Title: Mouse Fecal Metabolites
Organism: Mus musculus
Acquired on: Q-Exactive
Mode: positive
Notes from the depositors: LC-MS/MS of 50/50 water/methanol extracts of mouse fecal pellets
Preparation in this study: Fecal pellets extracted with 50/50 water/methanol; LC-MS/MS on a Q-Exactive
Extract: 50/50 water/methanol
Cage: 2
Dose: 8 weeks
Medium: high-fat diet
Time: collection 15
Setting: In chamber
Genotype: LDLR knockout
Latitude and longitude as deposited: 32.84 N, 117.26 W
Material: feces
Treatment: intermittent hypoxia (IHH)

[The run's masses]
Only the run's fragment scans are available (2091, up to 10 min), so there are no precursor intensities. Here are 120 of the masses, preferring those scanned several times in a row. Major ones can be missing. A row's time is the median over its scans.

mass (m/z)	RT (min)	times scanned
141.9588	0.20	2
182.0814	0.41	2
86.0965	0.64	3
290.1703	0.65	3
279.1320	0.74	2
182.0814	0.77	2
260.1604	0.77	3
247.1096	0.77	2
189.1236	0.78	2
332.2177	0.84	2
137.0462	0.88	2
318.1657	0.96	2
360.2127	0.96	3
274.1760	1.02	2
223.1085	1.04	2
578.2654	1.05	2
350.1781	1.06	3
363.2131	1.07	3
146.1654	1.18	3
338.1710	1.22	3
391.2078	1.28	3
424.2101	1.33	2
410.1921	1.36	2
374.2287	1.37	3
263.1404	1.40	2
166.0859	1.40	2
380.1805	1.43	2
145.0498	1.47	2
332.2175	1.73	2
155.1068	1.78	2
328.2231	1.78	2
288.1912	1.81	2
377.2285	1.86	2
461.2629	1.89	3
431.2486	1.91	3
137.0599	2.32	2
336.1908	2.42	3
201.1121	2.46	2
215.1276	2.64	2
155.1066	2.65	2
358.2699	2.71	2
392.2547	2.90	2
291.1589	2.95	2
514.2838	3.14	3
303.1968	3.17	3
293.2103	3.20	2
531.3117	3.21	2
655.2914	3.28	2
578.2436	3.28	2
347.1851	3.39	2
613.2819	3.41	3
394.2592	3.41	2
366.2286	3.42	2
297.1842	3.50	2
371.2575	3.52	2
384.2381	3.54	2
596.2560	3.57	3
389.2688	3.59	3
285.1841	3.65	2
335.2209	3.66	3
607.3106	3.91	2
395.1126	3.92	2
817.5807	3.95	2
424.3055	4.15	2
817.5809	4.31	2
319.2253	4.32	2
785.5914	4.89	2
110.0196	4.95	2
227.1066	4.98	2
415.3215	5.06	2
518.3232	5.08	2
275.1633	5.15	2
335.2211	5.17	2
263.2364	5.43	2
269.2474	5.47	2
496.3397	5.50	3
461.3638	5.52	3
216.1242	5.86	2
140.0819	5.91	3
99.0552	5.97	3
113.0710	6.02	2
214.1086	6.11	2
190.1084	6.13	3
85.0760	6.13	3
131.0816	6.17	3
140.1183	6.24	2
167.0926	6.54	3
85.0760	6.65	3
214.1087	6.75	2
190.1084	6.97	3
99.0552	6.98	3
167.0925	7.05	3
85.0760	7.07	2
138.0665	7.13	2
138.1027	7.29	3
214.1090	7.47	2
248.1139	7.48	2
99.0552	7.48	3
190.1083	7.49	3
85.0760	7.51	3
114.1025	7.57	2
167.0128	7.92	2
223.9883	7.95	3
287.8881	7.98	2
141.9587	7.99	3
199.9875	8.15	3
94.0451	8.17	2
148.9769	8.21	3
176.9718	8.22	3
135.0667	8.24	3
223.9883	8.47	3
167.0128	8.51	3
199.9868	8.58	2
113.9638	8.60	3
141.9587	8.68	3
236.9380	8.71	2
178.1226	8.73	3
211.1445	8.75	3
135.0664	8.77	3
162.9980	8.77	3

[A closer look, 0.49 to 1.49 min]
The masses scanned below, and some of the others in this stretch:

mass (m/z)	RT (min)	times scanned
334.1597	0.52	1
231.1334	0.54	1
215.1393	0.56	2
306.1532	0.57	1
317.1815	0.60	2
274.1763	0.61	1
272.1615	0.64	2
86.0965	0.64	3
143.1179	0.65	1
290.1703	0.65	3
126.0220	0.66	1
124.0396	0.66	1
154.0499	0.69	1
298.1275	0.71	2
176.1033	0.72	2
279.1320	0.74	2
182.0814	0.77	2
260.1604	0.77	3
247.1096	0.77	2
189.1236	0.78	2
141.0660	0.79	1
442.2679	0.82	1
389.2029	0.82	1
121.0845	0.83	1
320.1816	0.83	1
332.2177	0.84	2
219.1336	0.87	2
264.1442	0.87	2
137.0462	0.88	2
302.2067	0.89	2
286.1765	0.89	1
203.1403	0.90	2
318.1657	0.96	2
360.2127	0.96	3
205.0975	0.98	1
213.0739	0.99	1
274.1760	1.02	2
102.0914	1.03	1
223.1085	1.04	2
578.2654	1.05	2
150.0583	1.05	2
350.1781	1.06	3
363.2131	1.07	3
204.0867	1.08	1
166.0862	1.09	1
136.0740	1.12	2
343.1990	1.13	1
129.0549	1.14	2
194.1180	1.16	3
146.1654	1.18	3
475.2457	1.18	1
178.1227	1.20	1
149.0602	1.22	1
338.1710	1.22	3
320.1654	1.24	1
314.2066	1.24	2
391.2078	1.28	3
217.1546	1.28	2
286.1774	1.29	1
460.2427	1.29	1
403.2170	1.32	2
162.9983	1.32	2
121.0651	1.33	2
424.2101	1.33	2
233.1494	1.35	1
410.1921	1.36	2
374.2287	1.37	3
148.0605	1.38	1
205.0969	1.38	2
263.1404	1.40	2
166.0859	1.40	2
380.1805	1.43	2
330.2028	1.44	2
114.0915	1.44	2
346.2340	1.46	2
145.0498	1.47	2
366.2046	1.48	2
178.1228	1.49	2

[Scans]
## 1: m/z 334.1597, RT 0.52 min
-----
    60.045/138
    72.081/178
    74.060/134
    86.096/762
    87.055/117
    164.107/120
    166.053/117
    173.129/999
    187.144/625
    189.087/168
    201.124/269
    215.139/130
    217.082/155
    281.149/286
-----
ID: Ion C13H24N3O7+, likely [M+H]+ of C13H23N3O7; structure open.
Fragment ions:
60.045 C2H6NO+
72.081 C4H10N+
74.060 C3H8NO+
86.096 C5H12N+
87.055 C3H7N2O+
164.107 C10H14NO+
173.129 C8H17N2O2+
187.144 C9H19N2O2+
189.087 C7H13N2O4+
201.124 C9H17N2O3+
215.139 C10H19N2O3+
217.082 C8H13N2O5+

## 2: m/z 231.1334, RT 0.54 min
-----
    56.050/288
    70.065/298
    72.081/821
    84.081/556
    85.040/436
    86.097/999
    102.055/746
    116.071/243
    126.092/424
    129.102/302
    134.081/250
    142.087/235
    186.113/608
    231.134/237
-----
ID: Ion C10H19N2O4+, likely [M+H]+ of C10H18N2O4; structure open.
Fragment ions:
56.050 C3H6N+
70.065 C4H8N+
72.081 C4H10N+
84.081 C5H10N+
85.040 C3H5N2O+
86.097 C5H12N+
102.055 C4H8NO2+
116.071 C5H10NO2+
126.092 C7H12NO+
129.102 C6H13N2O+
134.081 C5H12NO3+
142.087 C7H12NO2+
186.113 C9H16NO3+
231.134 precursor

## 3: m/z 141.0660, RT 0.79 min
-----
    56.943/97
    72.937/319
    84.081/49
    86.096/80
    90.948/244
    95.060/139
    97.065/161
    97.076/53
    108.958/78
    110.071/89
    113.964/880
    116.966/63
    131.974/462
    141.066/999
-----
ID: Tentative composition C6H9N2O2+. Some main peaks are unassigned, so the spectrum may be mixed.

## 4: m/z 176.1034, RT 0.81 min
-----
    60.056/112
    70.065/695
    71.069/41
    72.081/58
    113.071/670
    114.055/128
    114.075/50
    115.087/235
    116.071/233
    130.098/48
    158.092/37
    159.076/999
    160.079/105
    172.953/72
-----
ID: C6H13N3O3, seen as [M+H]+. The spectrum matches Citrulline, NC(=O)NCCCC(N)C(=O)O (MSI level 2).
Fragment ions:
70.065 C4H8N+
113.071 C5H9N2O+
114.055 C5H8NO2+
115.087 C5H11N2O+
116.071 C5H10NO2+ (*CCCC(N)C(=O)O)
130.098 C5H12N3O+
159.076 C6H11N2O3+

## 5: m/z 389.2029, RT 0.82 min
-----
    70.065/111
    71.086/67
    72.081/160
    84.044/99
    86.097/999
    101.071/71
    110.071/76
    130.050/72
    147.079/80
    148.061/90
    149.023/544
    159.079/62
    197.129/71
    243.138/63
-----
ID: Ion C16H29N4O7+, likely [M+H]+ of C16H28N4O7; structure open.
Fragment ions:
70.065 C4H8N+
71.086 C5H11+
72.081 C4H10N+
84.044 C4H6NO+
86.097 C5H12N+
101.071 C4H9N2O+
110.071 C5H8N3+
130.050 C5H8NO3+
148.061 C5H10NO4+
149.023 C8H5O3+
197.129 C10H17N2O2+

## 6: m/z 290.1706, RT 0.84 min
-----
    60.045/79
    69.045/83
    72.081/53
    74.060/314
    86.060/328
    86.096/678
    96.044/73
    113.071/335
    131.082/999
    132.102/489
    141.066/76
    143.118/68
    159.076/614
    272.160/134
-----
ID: Ion C12H24N3O5+, likely [M+H]+ of C12H23N3O5; structure open. Class: Carboxylic acids and derivatives.
Chance of each structure for C12H23N3O5 [M+H]+:
Gly-Thr-Leu, CC(C)CC(NC(=O)C(NC(=O)CN)C(C)O)C(=O)O, p=0.12
Ser-Ala-Leu, CC(C)CC(NC(=O)C(C)NC(=O)C(N)CO)C(=O)O, p=0.03
none of these, p=0.85
Fragment ions:
60.045 C2H6NO+
69.045 C3H5N2+
72.081 C4H10N+
74.060 C3H8NO+
86.060 C4H8NO+
86.096 C5H12N+
96.044 C5H6NO+
113.071 C5H9N2O+
131.082 C5H11N2O2+
132.102 C6H14NO2+
141.066 C6H9N2O2+
143.118 C7H15N2O+
159.076 C6H11N2O3+
272.160 C12H22N3O4+

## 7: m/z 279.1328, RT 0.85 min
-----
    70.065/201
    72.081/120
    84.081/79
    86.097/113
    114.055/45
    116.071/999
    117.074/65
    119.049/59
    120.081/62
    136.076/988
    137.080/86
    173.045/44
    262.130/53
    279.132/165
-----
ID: C14H18N2O4, seen as [M+H]+. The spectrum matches tyrosyl-proline, NC(Cc1ccc(O)cc1)C(=O)N1CCCC1C(=O)O (MSI level 2).
Fragment ions:
70.065 C4H8N+ pyrrolinium (proline/pyrrolidine immonium)
72.081 C4H10N+
84.081 C5H10N+
86.097 C5H12N+
114.055 C5H8NO2+ (*N1CCCC1C(=O)O)
116.071 C5H10NO2+ (*N1CCCC1C(=O)O)
119.049 C8H7O+
120.081 C8H10N+ phenylalanine immonium
136.076 C8H10NO+ tyrosine immonium
279.132 precursor

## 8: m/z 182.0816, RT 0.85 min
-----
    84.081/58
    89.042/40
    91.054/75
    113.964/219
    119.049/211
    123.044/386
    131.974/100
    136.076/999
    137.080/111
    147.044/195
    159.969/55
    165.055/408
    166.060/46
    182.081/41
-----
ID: C9H11NO3, [M+H]+: Tyrosine or an isomer (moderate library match). NC(Cc1ccc(O)cc1)C(=O)O.
Fragment ions:
91.054 C7H7+
119.049 C8H7O+
123.044 C7H7O2+
136.076 C8H10NO+
147.044 C9H7O2+
165.055 C9H9O3+
182.081 precursor

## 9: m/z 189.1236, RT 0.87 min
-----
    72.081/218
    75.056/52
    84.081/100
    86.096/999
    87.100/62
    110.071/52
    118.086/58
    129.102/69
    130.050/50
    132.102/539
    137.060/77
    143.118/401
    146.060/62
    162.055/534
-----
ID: Ion C8H17N2O3+, likely [M+H]+ of C8H16N2O3; structure open.
Chance of each structure for C8H16N2O3 [M+H]+:
Gly-Leu, CC(C)CC(NC(=O)CN)C(=O)O, p=0.21
Gly-Ile, CCC(C)C(NC(=O)CN)C(=O)O, p=0.16
none of these, p=0.63
Fragment ions:
72.081 C4H10N+
75.056 C2H7N2O+
84.081 C5H10N+
86.096 C5H12N+
118.086 C5H12NO2+
129.102 C6H13N2O+
130.050 C5H8NO3+
132.102 C6H14NO2+
143.118 C7H15N2O+

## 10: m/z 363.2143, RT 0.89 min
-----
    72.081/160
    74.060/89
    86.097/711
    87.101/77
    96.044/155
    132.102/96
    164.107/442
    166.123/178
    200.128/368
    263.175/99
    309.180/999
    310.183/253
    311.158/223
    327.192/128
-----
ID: Ion C16H31N2O7+, likely [M+H]+ of C16H30N2O7; structure open.
Fragment ions:
72.081 C4H10N+
74.060 C3H8NO+
86.097 C5H12N+
96.044 C5H6NO+
132.102 C6H14NO2+
164.107 C10H14NO+
166.123 C10H16NO+
200.128 C10H18NO3+
263.175 C15H23N2O2+
309.180 C16H25N2O4+
311.158 C15H23N2O5+
327.192 C16H27N2O5+

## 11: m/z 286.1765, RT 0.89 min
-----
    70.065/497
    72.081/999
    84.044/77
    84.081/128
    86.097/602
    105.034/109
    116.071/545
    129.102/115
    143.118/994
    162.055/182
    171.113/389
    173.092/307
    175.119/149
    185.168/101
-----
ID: Ion C13H24N3O4+, likely [M+H]+ of C13H23N3O4; structure open.
Fragment ions:
70.065 C4H8N+
72.081 C4H10N+
84.044 C4H6NO+
84.081 C5H10N+
86.097 C5H12N+
105.034 C7H5O+
116.071 C5H10NO2+
129.102 C6H13N2O+
143.118 C7H15N2O+
171.113 C8H15N2O2+
173.092 C7H13N2O3+

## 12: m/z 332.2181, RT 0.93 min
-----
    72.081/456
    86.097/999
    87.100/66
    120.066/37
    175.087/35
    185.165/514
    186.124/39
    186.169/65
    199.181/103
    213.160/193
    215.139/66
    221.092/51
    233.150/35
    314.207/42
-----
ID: Ion C15H30N3O5+, likely [M+H]+ of C15H29N3O5; structure open.
Chance of each structure for C15H29N3O5 [M+H]+:
Leu-Val-Thr, CC(C)CC(N)C(=O)NC(C(=O)NC(C(=O)O)C(C)O)C(C)C, p=0.09
Ile-Val-Thr, CCC(C)C(N)C(=O)NC(C(=O)NC(C(=O)O)C(C)O)C(C)C, p=0.03
none of these, p=0.88
Fragment ions:
72.081 C4H10N+
86.097 C5H12N+
185.165 C10H21N2O+
199.181 C11H23N2O+
213.160 C11H21N2O2+
215.139 C10H19N2O3+
314.207 C15H28N3O4+

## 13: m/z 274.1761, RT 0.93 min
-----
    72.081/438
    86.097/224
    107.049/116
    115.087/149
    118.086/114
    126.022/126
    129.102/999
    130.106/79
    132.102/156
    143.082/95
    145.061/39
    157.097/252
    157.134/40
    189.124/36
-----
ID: Ion C12H24N3O4+, likely [M+H]+ of C12H23N3O4; structure open.
Fragment ions:
72.081 C4H10N+
86.097 C5H12N+
107.049 C7H7O+
115.087 C5H11N2O+
118.086 C5H12NO2+
129.102 C6H13N2O+
132.102 C6H14NO2+
143.082 C6H11N2O2+
157.097 C7H13N2O2+
157.134 C8H17N2O+

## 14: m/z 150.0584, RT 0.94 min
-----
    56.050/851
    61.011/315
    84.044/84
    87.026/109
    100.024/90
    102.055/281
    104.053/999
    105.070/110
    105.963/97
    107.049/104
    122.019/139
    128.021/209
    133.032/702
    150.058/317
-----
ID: C5H11NO2S, [M+H]+: Methionine or an isomer (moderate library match). CSCCC(N)C(=O)O.
Fragment ions:
56.050 C3H6N+
61.011 C2H5S+
84.044 C4H6NO+
87.026 C4H7S+
102.055 C4H8NO2+
104.053 C4H10NS+
133.032 C5H9O2S+
150.058 precursor

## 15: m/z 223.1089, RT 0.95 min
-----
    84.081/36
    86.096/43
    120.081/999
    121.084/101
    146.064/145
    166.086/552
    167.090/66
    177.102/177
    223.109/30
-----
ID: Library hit: Glycyl-L-phenylalanine; C11H14N2O3; [M+H]+; NCC(=O)NC(Cc1ccccc1)C(=O)O.
Fragment ions:
84.081 C5H10N+
86.096 C5H12N+
120.081 C8H10N+ phenylalanine immonium
166.086 C9H12NO2+ (*NC(Cc1ccccc1)C(=O)O)
177.102 C10H13N2O+
223.109 precursor

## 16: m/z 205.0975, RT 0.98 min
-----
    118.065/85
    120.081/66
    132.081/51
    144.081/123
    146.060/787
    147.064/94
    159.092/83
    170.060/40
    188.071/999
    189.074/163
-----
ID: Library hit: Tryptophan; C11H12N2O2; [M+H]+; NC(Cc1c[nH]c2ccccc12)C(=O)O. Alternative with the same formula: O=C(O)CNCc1c[nH]c2ccccc12.
Fragment ions:
118.065 C8H8N+
132.081 C9H10N+
144.081 C10H10N+
146.060 C9H8NO+
159.092 C10H11N2+
170.060 C11H8NO+
188.071 C11H10NO2+

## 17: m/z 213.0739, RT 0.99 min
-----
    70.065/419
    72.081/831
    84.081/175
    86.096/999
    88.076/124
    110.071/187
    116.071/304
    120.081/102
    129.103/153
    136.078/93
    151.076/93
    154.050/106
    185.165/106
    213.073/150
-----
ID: Low-mass fragments fit 120.081 C8H10N+, 70.065 C4H8N+. Often a marker: 70.065 (proline immonium); isomers are possible.

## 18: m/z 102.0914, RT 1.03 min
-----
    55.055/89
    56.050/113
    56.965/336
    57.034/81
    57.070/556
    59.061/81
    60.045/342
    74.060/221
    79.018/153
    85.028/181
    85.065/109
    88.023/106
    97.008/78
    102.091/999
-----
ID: The ion is C5H12NO+.
Fragment ions:
55.055 C4H7+
56.050 C3H6N+
57.034 C3H5O+
57.070 C4H9+
60.045 C2H6NO+
74.060 C3H8NO+
85.065 C5H9O+
102.091 precursor

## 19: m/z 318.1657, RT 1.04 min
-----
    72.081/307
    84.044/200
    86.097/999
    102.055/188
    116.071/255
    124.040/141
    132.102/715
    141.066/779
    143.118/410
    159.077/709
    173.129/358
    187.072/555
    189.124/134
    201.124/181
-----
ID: Ion C13H24N3O6+, likely [M+H]+ of C13H23N3O6; structure open.
Fragment ions:
72.081 C4H10N+
84.044 C4H6NO+
86.097 C5H12N+
102.055 C4H8NO2+
116.071 C5H10NO2+
124.040 C6H6NO2+
132.102 C6H14NO2+
141.066 C6H9N2O2+
143.118 C7H15N2O+
159.077 C6H11N2O3+
173.129 C8H17N2O2+
187.072 C7H11N2O4+
189.124 C8H17N2O3+
201.124 C9H17N2O3+

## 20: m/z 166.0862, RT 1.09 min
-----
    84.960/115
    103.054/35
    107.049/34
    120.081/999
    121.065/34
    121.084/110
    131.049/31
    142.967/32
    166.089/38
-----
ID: The ion is C9H12NO2+. May be an in-source fragment.
Fragment ions:
120.081 C8H10N+

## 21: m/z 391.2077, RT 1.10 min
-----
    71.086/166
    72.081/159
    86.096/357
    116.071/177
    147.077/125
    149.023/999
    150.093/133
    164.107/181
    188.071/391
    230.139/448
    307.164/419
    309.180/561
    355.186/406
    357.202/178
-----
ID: Ion C17H31N2O8+, likely [M+H]+ of C17H30N2O8; structure open.
Fragment ions:
71.086 C5H11+
72.081 C4H10N+
86.096 C5H12N+
116.071 C5H10NO2+
147.077 C5H11N2O3+
149.023 C8H5O3+
164.107 C10H14NO+
188.071 C11H10NO2+
230.139 C11H20NO4+
307.164 C16H23N2O4+
309.180 C16H25N2O4+
355.186 C17H27N2O6+

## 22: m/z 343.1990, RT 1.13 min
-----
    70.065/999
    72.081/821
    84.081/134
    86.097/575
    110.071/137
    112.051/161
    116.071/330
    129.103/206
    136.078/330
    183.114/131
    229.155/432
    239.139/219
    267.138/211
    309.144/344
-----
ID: Ion C15H27N4O5+, likely [M+H]+ of C15H26N4O5; structure open.
Fragment ions:
70.065 C4H8N+
72.081 C4H10N+
84.081 C5H10N+
86.097 C5H12N+
110.071 C5H8N3+
112.051 C4H6N3O+
116.071 C5H10NO2+
129.103 C6H13N2O+
183.114 C9H15N2O2+
229.155 C11H21N2O3+
239.139 C12H19N2O3+

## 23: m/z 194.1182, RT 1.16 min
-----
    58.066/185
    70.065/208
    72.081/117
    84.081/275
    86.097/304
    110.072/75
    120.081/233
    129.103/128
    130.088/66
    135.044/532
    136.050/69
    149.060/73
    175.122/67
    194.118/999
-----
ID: The ion is C11H16NO2+.
Fragment ions:
58.066 C3H8N+
70.065 C4H8N+
72.081 C4H10N+
84.081 C5H10N+
86.097 C5H12N+
120.081 C8H10N+
135.044 C8H7O2+
149.060 C9H9O2+
194.118 precursor

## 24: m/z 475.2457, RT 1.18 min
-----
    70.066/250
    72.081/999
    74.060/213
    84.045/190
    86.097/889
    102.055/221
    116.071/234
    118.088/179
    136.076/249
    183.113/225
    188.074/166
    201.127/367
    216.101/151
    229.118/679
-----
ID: Low-mass fragments fit 116.071 C5H10NO2+, 102.055 C4H8NO2+, 86.097 C5H12N+, 84.045 C4H6NO+, 74.060 C3H8NO+, 72.081 C4H10N+, 70.066 C4H8N+. Often a marker: 86.097 (leucine or isoleucine immonium), 84.045 (glutamate or glutamine fragment), 70.066 (proline immonium); isomers are possible.

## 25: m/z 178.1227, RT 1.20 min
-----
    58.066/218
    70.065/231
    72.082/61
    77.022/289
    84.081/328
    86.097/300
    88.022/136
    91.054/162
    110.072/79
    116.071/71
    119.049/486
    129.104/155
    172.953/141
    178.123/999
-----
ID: The ion is C11H16NO+.
Chance of each structure for C11H16NO [M]+:
(2-formylphenyl)methyl-trimethylazanium, C[N+](C)(C)Cc1ccccc1C=O, p=0.28
(3-formylphenyl)methyl-trimethylazanium, C[N+](C)(C)Cc1cccc(C=O)c1, p=0.22
trimethyl(phenacyl)azanium, C[N+](C)(C)CC(=O)c1ccccc1, p=0.10
none of these, p=0.40
Fragment ions:
58.066 C3H8N+
70.065 C4H8N+
72.082 C4H10N+
84.081 C5H10N+
86.097 C5H12N+
91.054 C7H7+
119.049 C8H7O+
178.123 precursor

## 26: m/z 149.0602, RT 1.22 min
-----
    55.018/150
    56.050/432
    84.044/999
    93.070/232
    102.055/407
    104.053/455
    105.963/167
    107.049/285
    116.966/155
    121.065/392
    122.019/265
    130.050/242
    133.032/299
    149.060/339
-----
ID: Tentative composition C9H9O2+. Some main peaks are unassigned, so the spectrum may be mixed.

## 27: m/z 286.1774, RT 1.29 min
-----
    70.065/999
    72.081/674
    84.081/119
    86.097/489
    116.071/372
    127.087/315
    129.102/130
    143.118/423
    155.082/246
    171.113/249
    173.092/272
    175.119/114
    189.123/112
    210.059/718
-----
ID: Ion C13H24N3O4+, likely [M+H]+ of C13H23N3O4; structure open.
Fragment ions:
70.065 C4H8N+
72.081 C4H10N+
84.081 C5H10N+
86.097 C5H12N+
116.071 C5H10NO2+
127.087 C6H11N2O+
129.102 C6H13N2O+
143.118 C7H15N2O+
155.082 C7H11N2O2+
171.113 C8H15N2O2+
173.092 C7H13N2O3+
189.123 C8H17N2O3+

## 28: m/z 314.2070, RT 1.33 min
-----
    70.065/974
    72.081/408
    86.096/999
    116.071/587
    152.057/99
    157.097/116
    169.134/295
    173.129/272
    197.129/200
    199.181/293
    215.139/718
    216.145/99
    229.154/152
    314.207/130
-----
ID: Ion C15H28N3O4+, likely [M+H]+ of C15H27N3O4; structure open.
Fragment ions:
70.065 C4H8N+
72.081 C4H10N+
86.096 C5H12N+
116.071 C5H10NO2+
157.097 C7H13N2O2+
169.134 C9H17N2O+
173.129 C8H17N2O2+
197.129 C10H17N2O2+
199.181 C11H23N2O+
215.139 C10H19N2O3+
229.154 C11H21N2O3+
314.207 precursor

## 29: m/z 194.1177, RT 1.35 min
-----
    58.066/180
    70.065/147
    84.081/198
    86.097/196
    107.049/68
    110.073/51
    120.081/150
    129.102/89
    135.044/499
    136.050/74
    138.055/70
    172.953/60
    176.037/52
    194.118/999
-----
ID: Ion C11H16NO2+, likely [M+H]+ of C11H15NO2; structure open.
Fragment ions:
58.066 C3H8N+
70.065 C4H8N+
84.081 C5H10N+
86.097 C5H12N+
107.049 C7H7O+
120.081 C8H10N+
135.044 C8H7O2+
138.055 C7H8NO2+
194.118 precursor

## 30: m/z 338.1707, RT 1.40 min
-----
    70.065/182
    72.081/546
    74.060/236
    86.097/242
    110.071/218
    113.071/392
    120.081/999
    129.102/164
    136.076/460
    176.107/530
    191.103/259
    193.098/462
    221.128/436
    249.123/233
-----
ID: Ion C16H24N3O5+, likely [M+H]+ of C16H23N3O5; structure open.
Chance of each structure for C16H23N3O5 [M+H]+:
Val-Gly-Tyr, CC(C)C(N)C(=O)NCC(=O)NC(Cc1ccc(O)cc1)C(=O)O, p=0.10
none of these, p=0.90
Fragment ions:
70.065 C4H8N+
72.081 C4H10N+
74.060 C3H8NO+
86.097 C5H12N+
110.071 C5H8N3+
113.071 C5H9N2O+
120.081 C8H10N+
129.102 C6H13N2O+
136.076 C8H10NO+
176.107 C11H14NO+
191.103 C7H15N2O4+
193.098 C10H13N2O2+
221.128 C12H17N2O2+
249.123 C13H17N2O3+

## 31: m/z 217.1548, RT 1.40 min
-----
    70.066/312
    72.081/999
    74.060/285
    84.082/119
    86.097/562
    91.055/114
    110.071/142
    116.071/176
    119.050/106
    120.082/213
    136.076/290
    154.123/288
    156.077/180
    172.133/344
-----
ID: Ion C10H21N2O3+, likely [M+H]+ of C10H20N2O3; structure open.
Fragment ions:
70.066 C4H8N+
72.081 C4H10N+
74.060 C3H8NO+
84.082 C5H10N+
86.097 C5H12N+
91.055 C7H7+
116.071 C5H10NO2+
119.050 C8H7O+
136.076 C8H10NO+
154.123 C9H16NO+
172.133 C9H18NO2+

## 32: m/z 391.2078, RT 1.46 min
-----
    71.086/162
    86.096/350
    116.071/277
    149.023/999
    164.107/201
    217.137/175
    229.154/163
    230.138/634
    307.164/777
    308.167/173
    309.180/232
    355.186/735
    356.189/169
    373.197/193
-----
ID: Ion C17H31N2O8+, likely [M+H]+ of C17H30N2O8; structure open. A better scan would help confirm this.
Chance of each structure for C17H30N2O8 [M+H]+:
CC(C)CC(NCC(=O)C(O)C(O)C(O)CO)C(=O)N1CCCC1C(=O)O (in silico), p=0.12
none of these, p=0.88
Fragment ions:
71.086 C5H11+
86.096 C5H12N+
116.071 C5H10NO2+
149.023 C8H5O3+
164.107 C10H14NO+
229.154 C11H21N2O3+
230.138 C11H20NO4+
307.164 C16H23N2O4+
309.180 C16H25N2O4+
355.186 C17H27N2O6+
373.197 C17H29N2O7+

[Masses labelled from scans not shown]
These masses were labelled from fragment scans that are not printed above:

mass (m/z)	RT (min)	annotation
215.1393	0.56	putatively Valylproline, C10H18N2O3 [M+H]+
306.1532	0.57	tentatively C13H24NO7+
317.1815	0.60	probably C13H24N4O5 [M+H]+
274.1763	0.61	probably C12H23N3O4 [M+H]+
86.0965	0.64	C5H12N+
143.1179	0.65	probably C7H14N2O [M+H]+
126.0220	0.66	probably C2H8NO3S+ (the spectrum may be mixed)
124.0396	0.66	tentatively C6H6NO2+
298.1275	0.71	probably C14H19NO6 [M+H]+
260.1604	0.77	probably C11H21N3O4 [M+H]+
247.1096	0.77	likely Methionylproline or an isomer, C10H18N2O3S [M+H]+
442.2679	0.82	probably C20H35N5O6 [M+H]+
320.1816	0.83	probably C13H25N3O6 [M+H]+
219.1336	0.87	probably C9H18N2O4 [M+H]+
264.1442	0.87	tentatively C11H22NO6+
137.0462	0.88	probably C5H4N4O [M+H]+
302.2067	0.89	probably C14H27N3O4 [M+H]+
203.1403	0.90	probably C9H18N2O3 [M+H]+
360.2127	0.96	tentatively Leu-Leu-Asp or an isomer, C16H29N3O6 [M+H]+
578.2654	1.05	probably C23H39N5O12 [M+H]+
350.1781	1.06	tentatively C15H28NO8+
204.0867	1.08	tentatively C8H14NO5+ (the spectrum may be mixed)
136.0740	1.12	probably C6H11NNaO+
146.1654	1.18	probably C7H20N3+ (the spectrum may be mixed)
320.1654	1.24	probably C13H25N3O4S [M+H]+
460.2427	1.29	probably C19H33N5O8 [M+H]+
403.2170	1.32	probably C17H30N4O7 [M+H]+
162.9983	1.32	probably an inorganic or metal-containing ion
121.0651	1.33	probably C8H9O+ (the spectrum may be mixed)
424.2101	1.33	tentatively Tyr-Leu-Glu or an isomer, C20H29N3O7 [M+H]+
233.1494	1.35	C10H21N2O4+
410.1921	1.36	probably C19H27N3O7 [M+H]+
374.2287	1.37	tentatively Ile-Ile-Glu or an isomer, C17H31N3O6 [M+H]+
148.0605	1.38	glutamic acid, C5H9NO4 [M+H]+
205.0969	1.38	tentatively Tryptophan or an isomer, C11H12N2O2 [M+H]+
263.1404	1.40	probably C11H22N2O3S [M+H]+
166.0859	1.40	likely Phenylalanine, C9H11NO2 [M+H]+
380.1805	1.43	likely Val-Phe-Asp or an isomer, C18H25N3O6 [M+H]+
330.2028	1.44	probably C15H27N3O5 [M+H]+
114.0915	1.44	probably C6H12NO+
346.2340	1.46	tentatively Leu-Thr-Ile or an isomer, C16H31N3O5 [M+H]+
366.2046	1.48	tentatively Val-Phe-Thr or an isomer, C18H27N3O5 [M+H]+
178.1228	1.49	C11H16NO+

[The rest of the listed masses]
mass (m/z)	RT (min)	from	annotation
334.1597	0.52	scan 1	probably C13H23N3O7 [M+H]+
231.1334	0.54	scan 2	probably C10H18N2O4 [M+H]+
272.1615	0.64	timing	probably [M+H-H2O]+ of the molecule that gives 290.1703 (C12H23N3O5)
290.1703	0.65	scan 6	probably C12H23N3O5 [M+H]+
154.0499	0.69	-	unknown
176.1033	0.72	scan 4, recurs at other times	putatively Citrulline, C6H13N3O3 [M+H]+ (perhaps background, or a peak's tail)
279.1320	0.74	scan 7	putatively tyrosyl-proline, C14H18N2O4 [M+H]+
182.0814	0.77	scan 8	tentatively Tyrosine or an isomer, C9H11NO3 [M+H]+
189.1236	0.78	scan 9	probably C8H16N2O3 [M+H]+
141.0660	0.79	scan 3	tentatively C6H9N2O2+ (the spectrum may be mixed)
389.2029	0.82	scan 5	probably C16H28N4O7 [M+H]+
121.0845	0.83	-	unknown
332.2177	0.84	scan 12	probably C15H29N3O5 [M+H]+
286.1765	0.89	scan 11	probably C13H23N3O4 [M+H]+
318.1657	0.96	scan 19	probably C13H23N3O6 [M+H]+
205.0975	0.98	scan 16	putatively Tryptophan or an isomer, C11H12N2O2 [M+H]+
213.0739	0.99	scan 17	unknown
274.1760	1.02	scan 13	probably C12H23N3O4 [M+H]+
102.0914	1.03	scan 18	C5H12NO+
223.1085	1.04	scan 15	putatively Glycyl-L-phenylalanine, C11H14N2O3 [M+H]+
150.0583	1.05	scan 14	tentatively Methionine or an isomer, C5H11NO2S [M+H]+
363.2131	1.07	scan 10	probably C16H30N2O7 [M+H]+
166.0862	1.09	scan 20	C9H12NO2+
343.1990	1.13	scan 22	probably C15H26N4O5 [M+H]+
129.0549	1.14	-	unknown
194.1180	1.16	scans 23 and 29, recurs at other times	probably C11H15NO2 [M+H]+ (perhaps background, or a peak's tail)
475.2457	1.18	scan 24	unknown
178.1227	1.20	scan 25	C11H16NO+
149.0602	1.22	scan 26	tentatively C9H9O2+ (the spectrum may be mixed)
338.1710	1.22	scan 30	probably C16H23N3O5 [M+H]+
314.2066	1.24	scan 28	probably C15H27N3O4 [M+H]+
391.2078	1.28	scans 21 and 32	probably C17H30N2O8 [M+H]+
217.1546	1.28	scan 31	probably C10H20N2O3 [M+H]+
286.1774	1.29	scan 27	probably C13H23N3O4 [M+H]+
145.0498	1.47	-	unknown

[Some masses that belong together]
- At 0.65 min, 2 masses probably come from one molecule, C12H23N3O5: 290.1703 [M+H]+ and 272.1615 [M+H-H2O]+.